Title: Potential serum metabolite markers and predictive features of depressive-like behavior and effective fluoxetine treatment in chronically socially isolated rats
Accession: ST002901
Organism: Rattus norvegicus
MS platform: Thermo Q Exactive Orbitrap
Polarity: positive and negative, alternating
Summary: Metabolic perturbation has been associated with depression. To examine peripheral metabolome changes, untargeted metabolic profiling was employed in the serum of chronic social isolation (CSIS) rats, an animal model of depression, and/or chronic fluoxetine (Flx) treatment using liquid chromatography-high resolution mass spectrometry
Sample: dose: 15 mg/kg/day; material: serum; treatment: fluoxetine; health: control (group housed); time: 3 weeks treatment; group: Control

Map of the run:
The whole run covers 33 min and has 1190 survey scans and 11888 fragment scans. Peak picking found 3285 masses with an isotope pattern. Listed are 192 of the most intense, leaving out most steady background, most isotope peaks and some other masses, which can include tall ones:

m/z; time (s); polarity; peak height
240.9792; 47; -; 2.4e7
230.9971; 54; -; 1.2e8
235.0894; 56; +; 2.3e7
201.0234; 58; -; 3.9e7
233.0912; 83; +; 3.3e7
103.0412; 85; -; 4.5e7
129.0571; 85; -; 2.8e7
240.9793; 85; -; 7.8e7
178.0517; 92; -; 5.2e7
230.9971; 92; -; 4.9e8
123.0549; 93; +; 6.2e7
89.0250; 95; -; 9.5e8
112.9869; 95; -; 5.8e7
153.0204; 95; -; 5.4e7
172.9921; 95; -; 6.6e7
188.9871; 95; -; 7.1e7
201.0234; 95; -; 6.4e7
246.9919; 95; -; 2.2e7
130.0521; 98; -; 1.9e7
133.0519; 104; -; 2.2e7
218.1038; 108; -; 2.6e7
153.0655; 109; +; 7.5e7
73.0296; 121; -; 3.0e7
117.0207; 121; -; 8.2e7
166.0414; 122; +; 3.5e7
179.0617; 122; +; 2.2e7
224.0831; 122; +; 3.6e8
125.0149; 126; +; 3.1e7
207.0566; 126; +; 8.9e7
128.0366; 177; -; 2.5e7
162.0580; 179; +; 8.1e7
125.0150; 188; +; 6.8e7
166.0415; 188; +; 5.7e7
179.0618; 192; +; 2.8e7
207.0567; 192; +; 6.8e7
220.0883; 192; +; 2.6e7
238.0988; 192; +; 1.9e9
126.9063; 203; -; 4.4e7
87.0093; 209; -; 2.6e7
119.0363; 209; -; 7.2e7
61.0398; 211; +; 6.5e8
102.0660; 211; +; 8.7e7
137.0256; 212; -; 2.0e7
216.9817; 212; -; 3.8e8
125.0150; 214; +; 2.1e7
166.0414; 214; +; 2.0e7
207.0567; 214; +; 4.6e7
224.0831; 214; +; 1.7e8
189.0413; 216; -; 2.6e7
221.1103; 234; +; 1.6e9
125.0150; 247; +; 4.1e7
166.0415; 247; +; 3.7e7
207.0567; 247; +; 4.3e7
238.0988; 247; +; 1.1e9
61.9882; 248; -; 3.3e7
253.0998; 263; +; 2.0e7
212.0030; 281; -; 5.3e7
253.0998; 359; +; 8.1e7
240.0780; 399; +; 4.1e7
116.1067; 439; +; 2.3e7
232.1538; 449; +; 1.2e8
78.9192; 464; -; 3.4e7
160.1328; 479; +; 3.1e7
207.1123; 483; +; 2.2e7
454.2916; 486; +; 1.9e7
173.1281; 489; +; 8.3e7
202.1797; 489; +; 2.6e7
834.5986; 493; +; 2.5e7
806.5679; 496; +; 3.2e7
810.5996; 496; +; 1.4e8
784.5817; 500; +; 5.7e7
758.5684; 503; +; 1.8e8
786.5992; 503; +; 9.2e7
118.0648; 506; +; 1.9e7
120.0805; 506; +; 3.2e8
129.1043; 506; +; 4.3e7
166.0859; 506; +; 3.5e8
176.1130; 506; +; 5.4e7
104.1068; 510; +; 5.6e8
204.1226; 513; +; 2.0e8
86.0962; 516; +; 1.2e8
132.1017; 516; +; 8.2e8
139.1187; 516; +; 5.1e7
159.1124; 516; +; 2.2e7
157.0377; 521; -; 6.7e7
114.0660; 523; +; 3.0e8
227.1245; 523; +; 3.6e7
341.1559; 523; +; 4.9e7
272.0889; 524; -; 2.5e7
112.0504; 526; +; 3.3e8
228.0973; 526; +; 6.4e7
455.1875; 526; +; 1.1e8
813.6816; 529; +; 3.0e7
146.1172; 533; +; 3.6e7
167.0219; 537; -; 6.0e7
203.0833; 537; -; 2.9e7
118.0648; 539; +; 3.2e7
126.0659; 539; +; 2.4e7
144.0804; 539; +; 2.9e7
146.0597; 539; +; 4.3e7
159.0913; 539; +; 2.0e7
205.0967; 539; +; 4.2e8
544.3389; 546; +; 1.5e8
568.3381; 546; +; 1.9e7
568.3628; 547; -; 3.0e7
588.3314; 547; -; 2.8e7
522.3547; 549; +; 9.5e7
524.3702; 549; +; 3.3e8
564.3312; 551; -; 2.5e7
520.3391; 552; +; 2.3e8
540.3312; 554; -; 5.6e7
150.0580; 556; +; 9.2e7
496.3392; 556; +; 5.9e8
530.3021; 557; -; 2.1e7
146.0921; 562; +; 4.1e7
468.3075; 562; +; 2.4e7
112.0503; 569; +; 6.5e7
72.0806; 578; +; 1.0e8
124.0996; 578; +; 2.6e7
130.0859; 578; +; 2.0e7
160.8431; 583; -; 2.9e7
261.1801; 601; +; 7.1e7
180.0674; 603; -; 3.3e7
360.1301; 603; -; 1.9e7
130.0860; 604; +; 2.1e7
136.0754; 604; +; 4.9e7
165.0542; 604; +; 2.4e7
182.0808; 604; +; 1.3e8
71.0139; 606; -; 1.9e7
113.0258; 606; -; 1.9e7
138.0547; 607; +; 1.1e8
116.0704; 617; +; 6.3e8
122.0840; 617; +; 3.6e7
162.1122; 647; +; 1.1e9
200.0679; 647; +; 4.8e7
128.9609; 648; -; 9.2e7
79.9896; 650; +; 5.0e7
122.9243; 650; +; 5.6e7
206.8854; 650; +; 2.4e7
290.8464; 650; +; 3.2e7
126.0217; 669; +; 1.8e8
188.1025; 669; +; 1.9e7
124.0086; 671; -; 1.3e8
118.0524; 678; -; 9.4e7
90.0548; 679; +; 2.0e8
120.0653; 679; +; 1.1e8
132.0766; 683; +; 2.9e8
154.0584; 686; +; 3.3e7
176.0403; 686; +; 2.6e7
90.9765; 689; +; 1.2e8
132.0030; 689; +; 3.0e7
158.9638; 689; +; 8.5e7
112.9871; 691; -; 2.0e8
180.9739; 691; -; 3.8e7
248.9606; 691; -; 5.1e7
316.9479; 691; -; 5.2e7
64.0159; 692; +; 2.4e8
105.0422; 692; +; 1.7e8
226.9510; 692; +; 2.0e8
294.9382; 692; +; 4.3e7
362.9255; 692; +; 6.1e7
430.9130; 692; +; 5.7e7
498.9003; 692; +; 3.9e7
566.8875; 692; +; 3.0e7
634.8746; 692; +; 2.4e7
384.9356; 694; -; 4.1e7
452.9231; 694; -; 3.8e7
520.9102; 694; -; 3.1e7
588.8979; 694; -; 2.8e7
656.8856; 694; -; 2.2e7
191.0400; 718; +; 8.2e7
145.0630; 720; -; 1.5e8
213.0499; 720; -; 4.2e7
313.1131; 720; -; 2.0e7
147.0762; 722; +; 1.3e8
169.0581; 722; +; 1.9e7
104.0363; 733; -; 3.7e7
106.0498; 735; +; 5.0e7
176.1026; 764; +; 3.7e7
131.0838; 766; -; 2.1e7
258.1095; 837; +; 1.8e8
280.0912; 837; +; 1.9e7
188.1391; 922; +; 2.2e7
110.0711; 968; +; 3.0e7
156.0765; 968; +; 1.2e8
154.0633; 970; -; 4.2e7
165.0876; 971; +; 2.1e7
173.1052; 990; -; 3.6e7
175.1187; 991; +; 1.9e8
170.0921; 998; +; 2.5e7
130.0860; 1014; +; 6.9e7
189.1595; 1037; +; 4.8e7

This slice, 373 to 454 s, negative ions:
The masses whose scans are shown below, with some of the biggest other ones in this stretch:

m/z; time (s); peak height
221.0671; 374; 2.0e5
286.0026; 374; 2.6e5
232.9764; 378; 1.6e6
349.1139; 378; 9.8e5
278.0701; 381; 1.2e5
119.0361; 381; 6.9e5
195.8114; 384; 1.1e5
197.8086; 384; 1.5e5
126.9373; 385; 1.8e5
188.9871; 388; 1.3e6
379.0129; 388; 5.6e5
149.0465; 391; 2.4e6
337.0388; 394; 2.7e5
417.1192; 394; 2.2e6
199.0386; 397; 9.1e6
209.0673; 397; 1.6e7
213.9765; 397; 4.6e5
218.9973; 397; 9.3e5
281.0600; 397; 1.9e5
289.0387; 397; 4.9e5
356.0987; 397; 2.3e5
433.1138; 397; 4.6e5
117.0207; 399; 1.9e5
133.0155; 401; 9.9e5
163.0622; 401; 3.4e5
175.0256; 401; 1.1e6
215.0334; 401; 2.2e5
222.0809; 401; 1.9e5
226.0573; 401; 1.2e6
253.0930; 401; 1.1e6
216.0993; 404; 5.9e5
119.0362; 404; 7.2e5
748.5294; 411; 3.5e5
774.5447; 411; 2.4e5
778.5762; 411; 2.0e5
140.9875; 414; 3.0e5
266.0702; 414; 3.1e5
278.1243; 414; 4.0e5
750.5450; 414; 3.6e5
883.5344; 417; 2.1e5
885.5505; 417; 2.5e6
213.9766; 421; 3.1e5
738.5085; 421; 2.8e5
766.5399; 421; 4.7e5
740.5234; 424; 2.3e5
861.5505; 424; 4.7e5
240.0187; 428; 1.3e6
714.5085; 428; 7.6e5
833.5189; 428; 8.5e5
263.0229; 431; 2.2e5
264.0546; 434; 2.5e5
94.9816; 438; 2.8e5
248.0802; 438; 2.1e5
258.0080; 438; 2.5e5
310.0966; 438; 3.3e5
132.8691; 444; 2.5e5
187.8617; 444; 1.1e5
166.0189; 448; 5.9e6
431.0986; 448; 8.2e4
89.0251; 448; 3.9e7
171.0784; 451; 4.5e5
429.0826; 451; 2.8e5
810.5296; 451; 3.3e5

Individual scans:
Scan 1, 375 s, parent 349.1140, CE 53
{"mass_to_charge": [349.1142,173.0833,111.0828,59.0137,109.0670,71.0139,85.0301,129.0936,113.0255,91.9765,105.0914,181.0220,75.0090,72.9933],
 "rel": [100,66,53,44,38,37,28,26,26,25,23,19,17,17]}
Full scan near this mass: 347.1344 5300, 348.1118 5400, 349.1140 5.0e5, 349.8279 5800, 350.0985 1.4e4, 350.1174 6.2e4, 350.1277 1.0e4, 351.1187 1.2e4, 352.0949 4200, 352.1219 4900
Ion formula probably C14H21O10-. (p = 0.65).
Ranked candidates for C14H22O10 [M-H]-:
O=C(O)CCCCCCC(=O)OC1OC(C(=O)O)C(O)C(O)C1O (in silico), p=0.13
not listed, p=0.87
Peaks:
m/z 59.0137 C2H3O2-
m/z 71.0139 C3H3O2-
m/z 72.9933 C2HO3-
m/z 75.0090 C2H3O3-
m/z 85.0301 C4H5O2-
m/z 109.0670 C7H9O-
m/z 111.0828 C7H11O-
m/z 113.0255 C5H5O3-
m/z 173.0833 C8H13O4-
m/z 349.1142 C14H21O10- (precursor)

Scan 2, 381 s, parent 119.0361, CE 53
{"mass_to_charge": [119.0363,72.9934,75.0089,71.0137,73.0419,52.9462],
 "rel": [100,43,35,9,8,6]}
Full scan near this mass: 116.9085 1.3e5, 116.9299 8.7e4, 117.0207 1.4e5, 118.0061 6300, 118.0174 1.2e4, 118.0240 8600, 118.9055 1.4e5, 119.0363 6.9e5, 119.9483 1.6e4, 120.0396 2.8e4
No confident formula. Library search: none.

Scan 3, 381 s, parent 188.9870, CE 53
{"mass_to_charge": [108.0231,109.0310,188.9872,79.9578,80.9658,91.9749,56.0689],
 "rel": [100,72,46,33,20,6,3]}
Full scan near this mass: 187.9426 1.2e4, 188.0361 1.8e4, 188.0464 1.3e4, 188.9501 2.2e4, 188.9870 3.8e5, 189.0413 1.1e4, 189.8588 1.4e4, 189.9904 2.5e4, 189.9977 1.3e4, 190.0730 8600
Composition C6H5O5S-; not identified further.

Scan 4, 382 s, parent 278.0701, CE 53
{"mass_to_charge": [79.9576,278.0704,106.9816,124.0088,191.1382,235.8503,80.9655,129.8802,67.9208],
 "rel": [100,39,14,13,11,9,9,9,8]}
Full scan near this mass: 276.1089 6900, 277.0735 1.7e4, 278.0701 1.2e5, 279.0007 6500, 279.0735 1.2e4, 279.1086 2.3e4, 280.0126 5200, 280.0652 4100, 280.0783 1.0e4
Ion formula probably C10H16NO6S-. (p = 0.64).
Peaks:
m/z 80.9655 HO3S-
m/z 106.9816 C2H3O3S-
m/z 278.0704 C10H16NO6S- (precursor)

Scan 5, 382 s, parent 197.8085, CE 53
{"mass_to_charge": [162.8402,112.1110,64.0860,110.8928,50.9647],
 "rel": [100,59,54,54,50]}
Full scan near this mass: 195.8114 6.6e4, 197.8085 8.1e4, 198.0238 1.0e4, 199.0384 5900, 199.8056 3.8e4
Reads as inorganic or metal-containing ion. (p = 0.65)

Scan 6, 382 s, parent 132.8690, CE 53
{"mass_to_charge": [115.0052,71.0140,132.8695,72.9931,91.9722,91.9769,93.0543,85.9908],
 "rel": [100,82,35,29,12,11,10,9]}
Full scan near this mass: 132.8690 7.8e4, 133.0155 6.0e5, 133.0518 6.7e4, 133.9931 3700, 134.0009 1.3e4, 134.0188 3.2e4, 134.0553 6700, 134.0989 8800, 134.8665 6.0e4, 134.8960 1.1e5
No confident formula. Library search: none. The spectrum may be mixed.

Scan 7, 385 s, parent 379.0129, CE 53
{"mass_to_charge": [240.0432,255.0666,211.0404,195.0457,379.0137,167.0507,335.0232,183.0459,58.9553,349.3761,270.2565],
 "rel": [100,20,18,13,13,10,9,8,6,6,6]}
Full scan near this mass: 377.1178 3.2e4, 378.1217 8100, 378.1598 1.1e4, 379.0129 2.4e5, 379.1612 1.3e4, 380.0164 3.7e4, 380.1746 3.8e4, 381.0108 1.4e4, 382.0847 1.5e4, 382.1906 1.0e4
Likely formula C16H12O9S ([M-H]-, ion C16H11O9S-). (p = 0.79).
Peaks:
m/z 167.0507 C12H7O-
m/z 183.0459 C12H7O2-
m/z 195.0457 C13H7O2-
m/z 211.0404 C13H7O3-
m/z 240.0432 C14H8O4-•
m/z 255.0666 C15H11O4-
m/z 335.0232 C15H11O7S- (loss of CO2)
m/z 379.0137 C16H11O9S- (precursor)

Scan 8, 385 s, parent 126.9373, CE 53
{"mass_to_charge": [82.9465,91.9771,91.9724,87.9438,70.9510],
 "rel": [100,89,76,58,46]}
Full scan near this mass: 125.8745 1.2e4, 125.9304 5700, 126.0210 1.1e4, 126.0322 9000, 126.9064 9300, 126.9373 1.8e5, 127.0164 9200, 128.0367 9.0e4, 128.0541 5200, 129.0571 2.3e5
Reads as inorganic or metal-containing ion. (p = 0.65)

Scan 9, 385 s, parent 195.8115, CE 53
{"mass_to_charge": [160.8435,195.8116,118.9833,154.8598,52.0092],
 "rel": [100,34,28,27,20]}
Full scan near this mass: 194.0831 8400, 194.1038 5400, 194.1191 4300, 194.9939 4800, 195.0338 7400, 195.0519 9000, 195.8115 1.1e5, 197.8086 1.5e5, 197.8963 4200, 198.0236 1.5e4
Reads as inorganic or metal-containing ion. (p = 0.65)

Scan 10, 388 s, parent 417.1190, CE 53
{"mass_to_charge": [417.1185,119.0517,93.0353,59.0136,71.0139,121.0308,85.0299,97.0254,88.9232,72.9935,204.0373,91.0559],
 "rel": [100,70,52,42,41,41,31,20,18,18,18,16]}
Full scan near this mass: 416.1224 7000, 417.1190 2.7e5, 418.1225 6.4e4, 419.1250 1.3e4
Ion formula probably C21H21O9-. (p = 0.57).
Ranked candidates for C21H22O9 [M-H]-:
Equol 7-O-glucuronide, O=C(O)C1OC(Oc2ccc3c(c2)OCC(c2ccc(O)cc2)C3)C(O)C(O)C1O, p=0.24
not listed, p=0.76
Peaks:
m/z 59.0136 C2H3O2-
m/z 71.0139 C3H3O2-
m/z 72.9935 C2HO3-
m/z 85.0299 C4H5O2-
m/z 91.0559 C7H7-
m/z 93.0353 C6H5O-
m/z 121.0308 C7H5O2-
m/z 417.1185 C21H21O9- (precursor)

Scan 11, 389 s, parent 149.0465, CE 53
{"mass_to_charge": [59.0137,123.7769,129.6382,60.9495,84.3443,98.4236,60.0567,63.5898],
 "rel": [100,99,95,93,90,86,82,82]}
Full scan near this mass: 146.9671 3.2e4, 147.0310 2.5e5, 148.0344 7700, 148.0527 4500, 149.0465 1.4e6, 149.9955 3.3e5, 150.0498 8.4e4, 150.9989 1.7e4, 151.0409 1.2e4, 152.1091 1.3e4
Ion formula probably C6H5N4O-. Some main peaks are unassigned, so the spectrum may be mixed.

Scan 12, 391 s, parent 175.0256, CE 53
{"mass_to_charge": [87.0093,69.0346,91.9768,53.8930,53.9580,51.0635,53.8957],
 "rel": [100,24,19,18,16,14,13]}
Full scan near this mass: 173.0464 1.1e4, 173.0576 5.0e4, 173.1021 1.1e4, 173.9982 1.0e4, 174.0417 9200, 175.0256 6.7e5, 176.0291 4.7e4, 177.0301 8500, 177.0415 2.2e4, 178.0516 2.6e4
The ion at 87.0093 would be the monomer if this is a proton-bound dimer. No confident formula. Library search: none.

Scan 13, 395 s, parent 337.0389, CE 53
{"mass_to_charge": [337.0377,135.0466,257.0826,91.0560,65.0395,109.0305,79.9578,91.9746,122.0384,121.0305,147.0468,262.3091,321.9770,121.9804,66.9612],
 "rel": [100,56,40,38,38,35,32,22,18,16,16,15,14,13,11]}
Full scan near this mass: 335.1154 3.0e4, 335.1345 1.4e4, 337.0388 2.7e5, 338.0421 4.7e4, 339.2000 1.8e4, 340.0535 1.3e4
Mass differences fit SO3 to 257.0826. No confident formula. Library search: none.

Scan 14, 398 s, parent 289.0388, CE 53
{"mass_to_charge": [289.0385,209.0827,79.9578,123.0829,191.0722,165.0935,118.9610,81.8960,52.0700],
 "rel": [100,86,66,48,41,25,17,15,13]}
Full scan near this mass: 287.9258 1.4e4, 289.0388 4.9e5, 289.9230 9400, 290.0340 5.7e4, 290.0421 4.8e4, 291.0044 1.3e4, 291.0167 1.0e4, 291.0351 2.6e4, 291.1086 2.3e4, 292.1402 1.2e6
Likely formula C11H14O7S ([M-H]-, ion C11H13O7S-). (p = 0.79).
Peaks:
m/z 123.0829 C8H11O-
m/z 165.0935 C10H13O2-
m/z 191.0722 C11H11O3- (loss of H2O4S)
m/z 209.0827 C11H13O4- (loss of SO3)
m/z 289.0385 C11H13O7S- (precursor)

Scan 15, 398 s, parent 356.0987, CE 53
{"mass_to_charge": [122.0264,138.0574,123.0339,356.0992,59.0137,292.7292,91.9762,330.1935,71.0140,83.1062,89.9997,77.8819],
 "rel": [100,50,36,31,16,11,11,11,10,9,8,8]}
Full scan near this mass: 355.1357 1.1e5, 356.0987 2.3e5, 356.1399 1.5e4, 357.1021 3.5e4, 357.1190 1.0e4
Ion formula probably C15H18NO9-.

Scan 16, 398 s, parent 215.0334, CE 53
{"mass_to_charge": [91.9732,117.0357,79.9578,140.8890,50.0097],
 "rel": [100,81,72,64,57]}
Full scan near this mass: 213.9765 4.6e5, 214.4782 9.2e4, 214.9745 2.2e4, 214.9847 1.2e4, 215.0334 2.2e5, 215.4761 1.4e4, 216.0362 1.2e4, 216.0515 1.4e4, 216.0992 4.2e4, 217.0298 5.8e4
Reads as inorganic or metal-containing ion. (p = 0.65)

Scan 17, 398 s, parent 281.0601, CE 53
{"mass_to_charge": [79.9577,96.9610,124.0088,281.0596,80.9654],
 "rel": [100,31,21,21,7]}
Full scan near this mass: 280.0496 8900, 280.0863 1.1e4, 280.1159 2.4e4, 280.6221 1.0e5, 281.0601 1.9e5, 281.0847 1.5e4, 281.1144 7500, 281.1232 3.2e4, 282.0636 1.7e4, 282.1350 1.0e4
Reads as inorganic or metal-containing ion. (p = 0.80)

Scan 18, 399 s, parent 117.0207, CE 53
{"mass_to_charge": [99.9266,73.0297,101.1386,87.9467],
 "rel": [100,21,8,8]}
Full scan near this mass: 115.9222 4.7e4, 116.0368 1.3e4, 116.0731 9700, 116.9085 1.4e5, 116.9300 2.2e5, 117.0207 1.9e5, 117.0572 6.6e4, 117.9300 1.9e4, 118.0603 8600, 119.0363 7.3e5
Reads as inorganic or metal-containing ion. (p = 0.65) The spectrum may be mixed.

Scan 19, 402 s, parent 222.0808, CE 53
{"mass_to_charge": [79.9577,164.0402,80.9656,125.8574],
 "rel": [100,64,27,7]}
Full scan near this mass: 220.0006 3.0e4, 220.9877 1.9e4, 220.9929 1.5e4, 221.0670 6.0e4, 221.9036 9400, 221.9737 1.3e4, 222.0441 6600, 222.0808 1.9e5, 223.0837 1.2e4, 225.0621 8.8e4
Probably not a sample metabolite as such: calcium adduct ion, CaC10H16NO2-. (p = 0.73)

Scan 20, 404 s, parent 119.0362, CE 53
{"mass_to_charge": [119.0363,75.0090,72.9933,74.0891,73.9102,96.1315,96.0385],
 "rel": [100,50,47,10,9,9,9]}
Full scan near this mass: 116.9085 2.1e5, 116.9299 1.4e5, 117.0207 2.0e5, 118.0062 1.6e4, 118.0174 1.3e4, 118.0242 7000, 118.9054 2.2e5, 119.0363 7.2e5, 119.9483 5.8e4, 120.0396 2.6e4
No confident formula. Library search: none.

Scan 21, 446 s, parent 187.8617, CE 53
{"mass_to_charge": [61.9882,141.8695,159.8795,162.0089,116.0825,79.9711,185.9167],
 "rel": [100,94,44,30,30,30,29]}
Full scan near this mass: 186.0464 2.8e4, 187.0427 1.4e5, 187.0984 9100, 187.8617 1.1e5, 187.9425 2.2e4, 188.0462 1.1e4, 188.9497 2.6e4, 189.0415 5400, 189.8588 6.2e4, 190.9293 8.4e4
Reads as inorganic or metal-containing ion. A better scan would help confirm this. (p = 0.78)

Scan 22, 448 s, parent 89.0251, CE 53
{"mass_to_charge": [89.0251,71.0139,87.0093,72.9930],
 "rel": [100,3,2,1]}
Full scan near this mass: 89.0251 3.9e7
Likely formula C3H6O3 ([M-H]-, ion C3H5O3-). (p = 0.84).
Ranked candidates for C3H6O3 [M-H]-:
Lactic acid, CC(O)C(=O)O, p=0.12
1,1-dihydroxypropan-2-one, CC(=O)C(O)O, p=0.08
Dihydroxyacetone, O=C(CO)CO, p=0.06
prop-2-ene-1,1,2-triol, C=C(O)C(O)O, p=0.05
3,3-dihydroxypropanal, O=CCC(O)O, p=0.04
not listed, p=0.65
Peaks:
m/z 71.0139 C3H3O2- (loss of H2O)
m/z 72.9930 C2HO3- (loss of CH4)
m/z 89.0251 C3H5O3- (precursor)

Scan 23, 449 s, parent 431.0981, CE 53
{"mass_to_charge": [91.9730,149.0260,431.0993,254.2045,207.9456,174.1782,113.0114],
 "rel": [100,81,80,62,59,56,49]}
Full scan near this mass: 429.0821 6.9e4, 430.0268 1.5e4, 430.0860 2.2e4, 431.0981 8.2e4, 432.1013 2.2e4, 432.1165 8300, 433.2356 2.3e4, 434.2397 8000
Ion formula probably C21H19O10-. A better scan would help confirm this. Some main peaks are unassigned, so the spectrum may be mixed.

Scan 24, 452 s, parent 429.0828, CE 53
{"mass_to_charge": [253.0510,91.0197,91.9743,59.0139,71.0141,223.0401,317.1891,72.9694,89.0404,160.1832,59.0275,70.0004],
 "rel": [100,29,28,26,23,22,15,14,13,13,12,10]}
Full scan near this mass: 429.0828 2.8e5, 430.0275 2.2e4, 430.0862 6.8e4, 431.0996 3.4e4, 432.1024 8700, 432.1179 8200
Tentatively daidzein-7-o-glucuronide, O=C(O)C1OC(Oc2ccc3c(=O)c(-c4ccc(O)cc4)coc3c2)C(O)C(O)C1O or a related isomer (C21H18O10, [M-H]-). (p = 0.51). Likely class: Isoflavonoids.
Ranked candidates for C21H18O10 [M-H]-:
daidzein-7-o-glucuronide, O=C(O)C1OC(Oc2ccc3c(=O)c(-c4ccc(O)cc4)coc3c2)C(O)C(O)C1O, p=0.33
Daidzein 4'-O-glucuronide, O=C(O)C1OC(Oc2ccc(-c3coc4cc(O)ccc4c3=O)cc2)C(O)C(O)C1O, p=0.13
not listed, p=0.54
Peaks:
m/z 59.0139 C2H3O2-
m/z 71.0141 C3H3O2-
m/z 89.0404 C7H5-
m/z 253.0510 C15H9O4-

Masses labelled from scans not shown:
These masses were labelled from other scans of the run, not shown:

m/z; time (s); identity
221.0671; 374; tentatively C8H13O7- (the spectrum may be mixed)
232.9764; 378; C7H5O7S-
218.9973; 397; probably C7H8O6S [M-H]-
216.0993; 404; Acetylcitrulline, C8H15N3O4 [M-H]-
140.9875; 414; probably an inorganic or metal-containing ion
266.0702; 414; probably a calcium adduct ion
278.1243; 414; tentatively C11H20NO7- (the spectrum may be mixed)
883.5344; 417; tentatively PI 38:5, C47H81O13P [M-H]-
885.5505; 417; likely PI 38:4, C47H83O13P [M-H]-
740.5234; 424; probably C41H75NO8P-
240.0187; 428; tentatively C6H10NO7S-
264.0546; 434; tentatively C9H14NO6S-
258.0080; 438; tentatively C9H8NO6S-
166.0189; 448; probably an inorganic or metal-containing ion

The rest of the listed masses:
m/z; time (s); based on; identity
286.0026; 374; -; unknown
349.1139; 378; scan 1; tentatively C14H21O10-
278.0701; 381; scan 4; tentatively C10H16NO6S-
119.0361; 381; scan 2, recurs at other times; unknown (perhaps background, or a peak's tail)
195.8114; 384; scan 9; probably an inorganic or metal-containing ion
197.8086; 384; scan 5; probably an inorganic or metal-containing ion
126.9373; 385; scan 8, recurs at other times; probably an inorganic or metal-containing ion (perhaps background, or a peak's tail)
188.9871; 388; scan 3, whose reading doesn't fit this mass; unknown
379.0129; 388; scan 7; probably C16H12O9S [M-H]-
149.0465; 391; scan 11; tentatively C6H5N4O- (the spectrum may be mixed)
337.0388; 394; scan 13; unknown
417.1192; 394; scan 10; tentatively C21H21O9-
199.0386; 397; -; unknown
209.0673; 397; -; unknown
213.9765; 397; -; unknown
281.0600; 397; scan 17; probably an inorganic or metal-containing ion
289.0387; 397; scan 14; probably C11H14O7S [M-H]-
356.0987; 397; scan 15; tentatively C15H18NO9-
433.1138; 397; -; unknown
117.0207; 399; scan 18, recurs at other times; probably an inorganic or metal-containing ion (perhaps background, or a peak's tail)
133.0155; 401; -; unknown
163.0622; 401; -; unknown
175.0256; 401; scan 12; unknown
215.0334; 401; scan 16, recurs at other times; probably an inorganic or metal-containing ion (perhaps background, or a peak's tail)
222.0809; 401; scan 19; probably a calcium adduct ion
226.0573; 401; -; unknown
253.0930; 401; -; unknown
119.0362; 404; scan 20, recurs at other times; unknown (perhaps background, or a peak's tail)
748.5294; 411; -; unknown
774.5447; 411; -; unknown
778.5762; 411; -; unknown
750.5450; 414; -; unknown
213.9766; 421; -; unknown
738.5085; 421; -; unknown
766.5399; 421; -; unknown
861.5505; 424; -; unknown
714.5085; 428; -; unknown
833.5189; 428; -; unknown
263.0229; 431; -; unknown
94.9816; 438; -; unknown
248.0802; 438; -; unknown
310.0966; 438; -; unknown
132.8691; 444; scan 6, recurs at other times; unknown (perhaps background, or a peak's tail)
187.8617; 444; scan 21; probably an inorganic or metal-containing ion
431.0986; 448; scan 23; tentatively C21H19O10- (the spectrum may be mixed)
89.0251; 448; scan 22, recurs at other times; probably C3H6O3 [M-H]- (perhaps background, or a peak's tail)
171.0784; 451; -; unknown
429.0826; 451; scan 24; tentatively daidzein-7-o-glucuronide or an isomer, C21H18O10 [M-H]-
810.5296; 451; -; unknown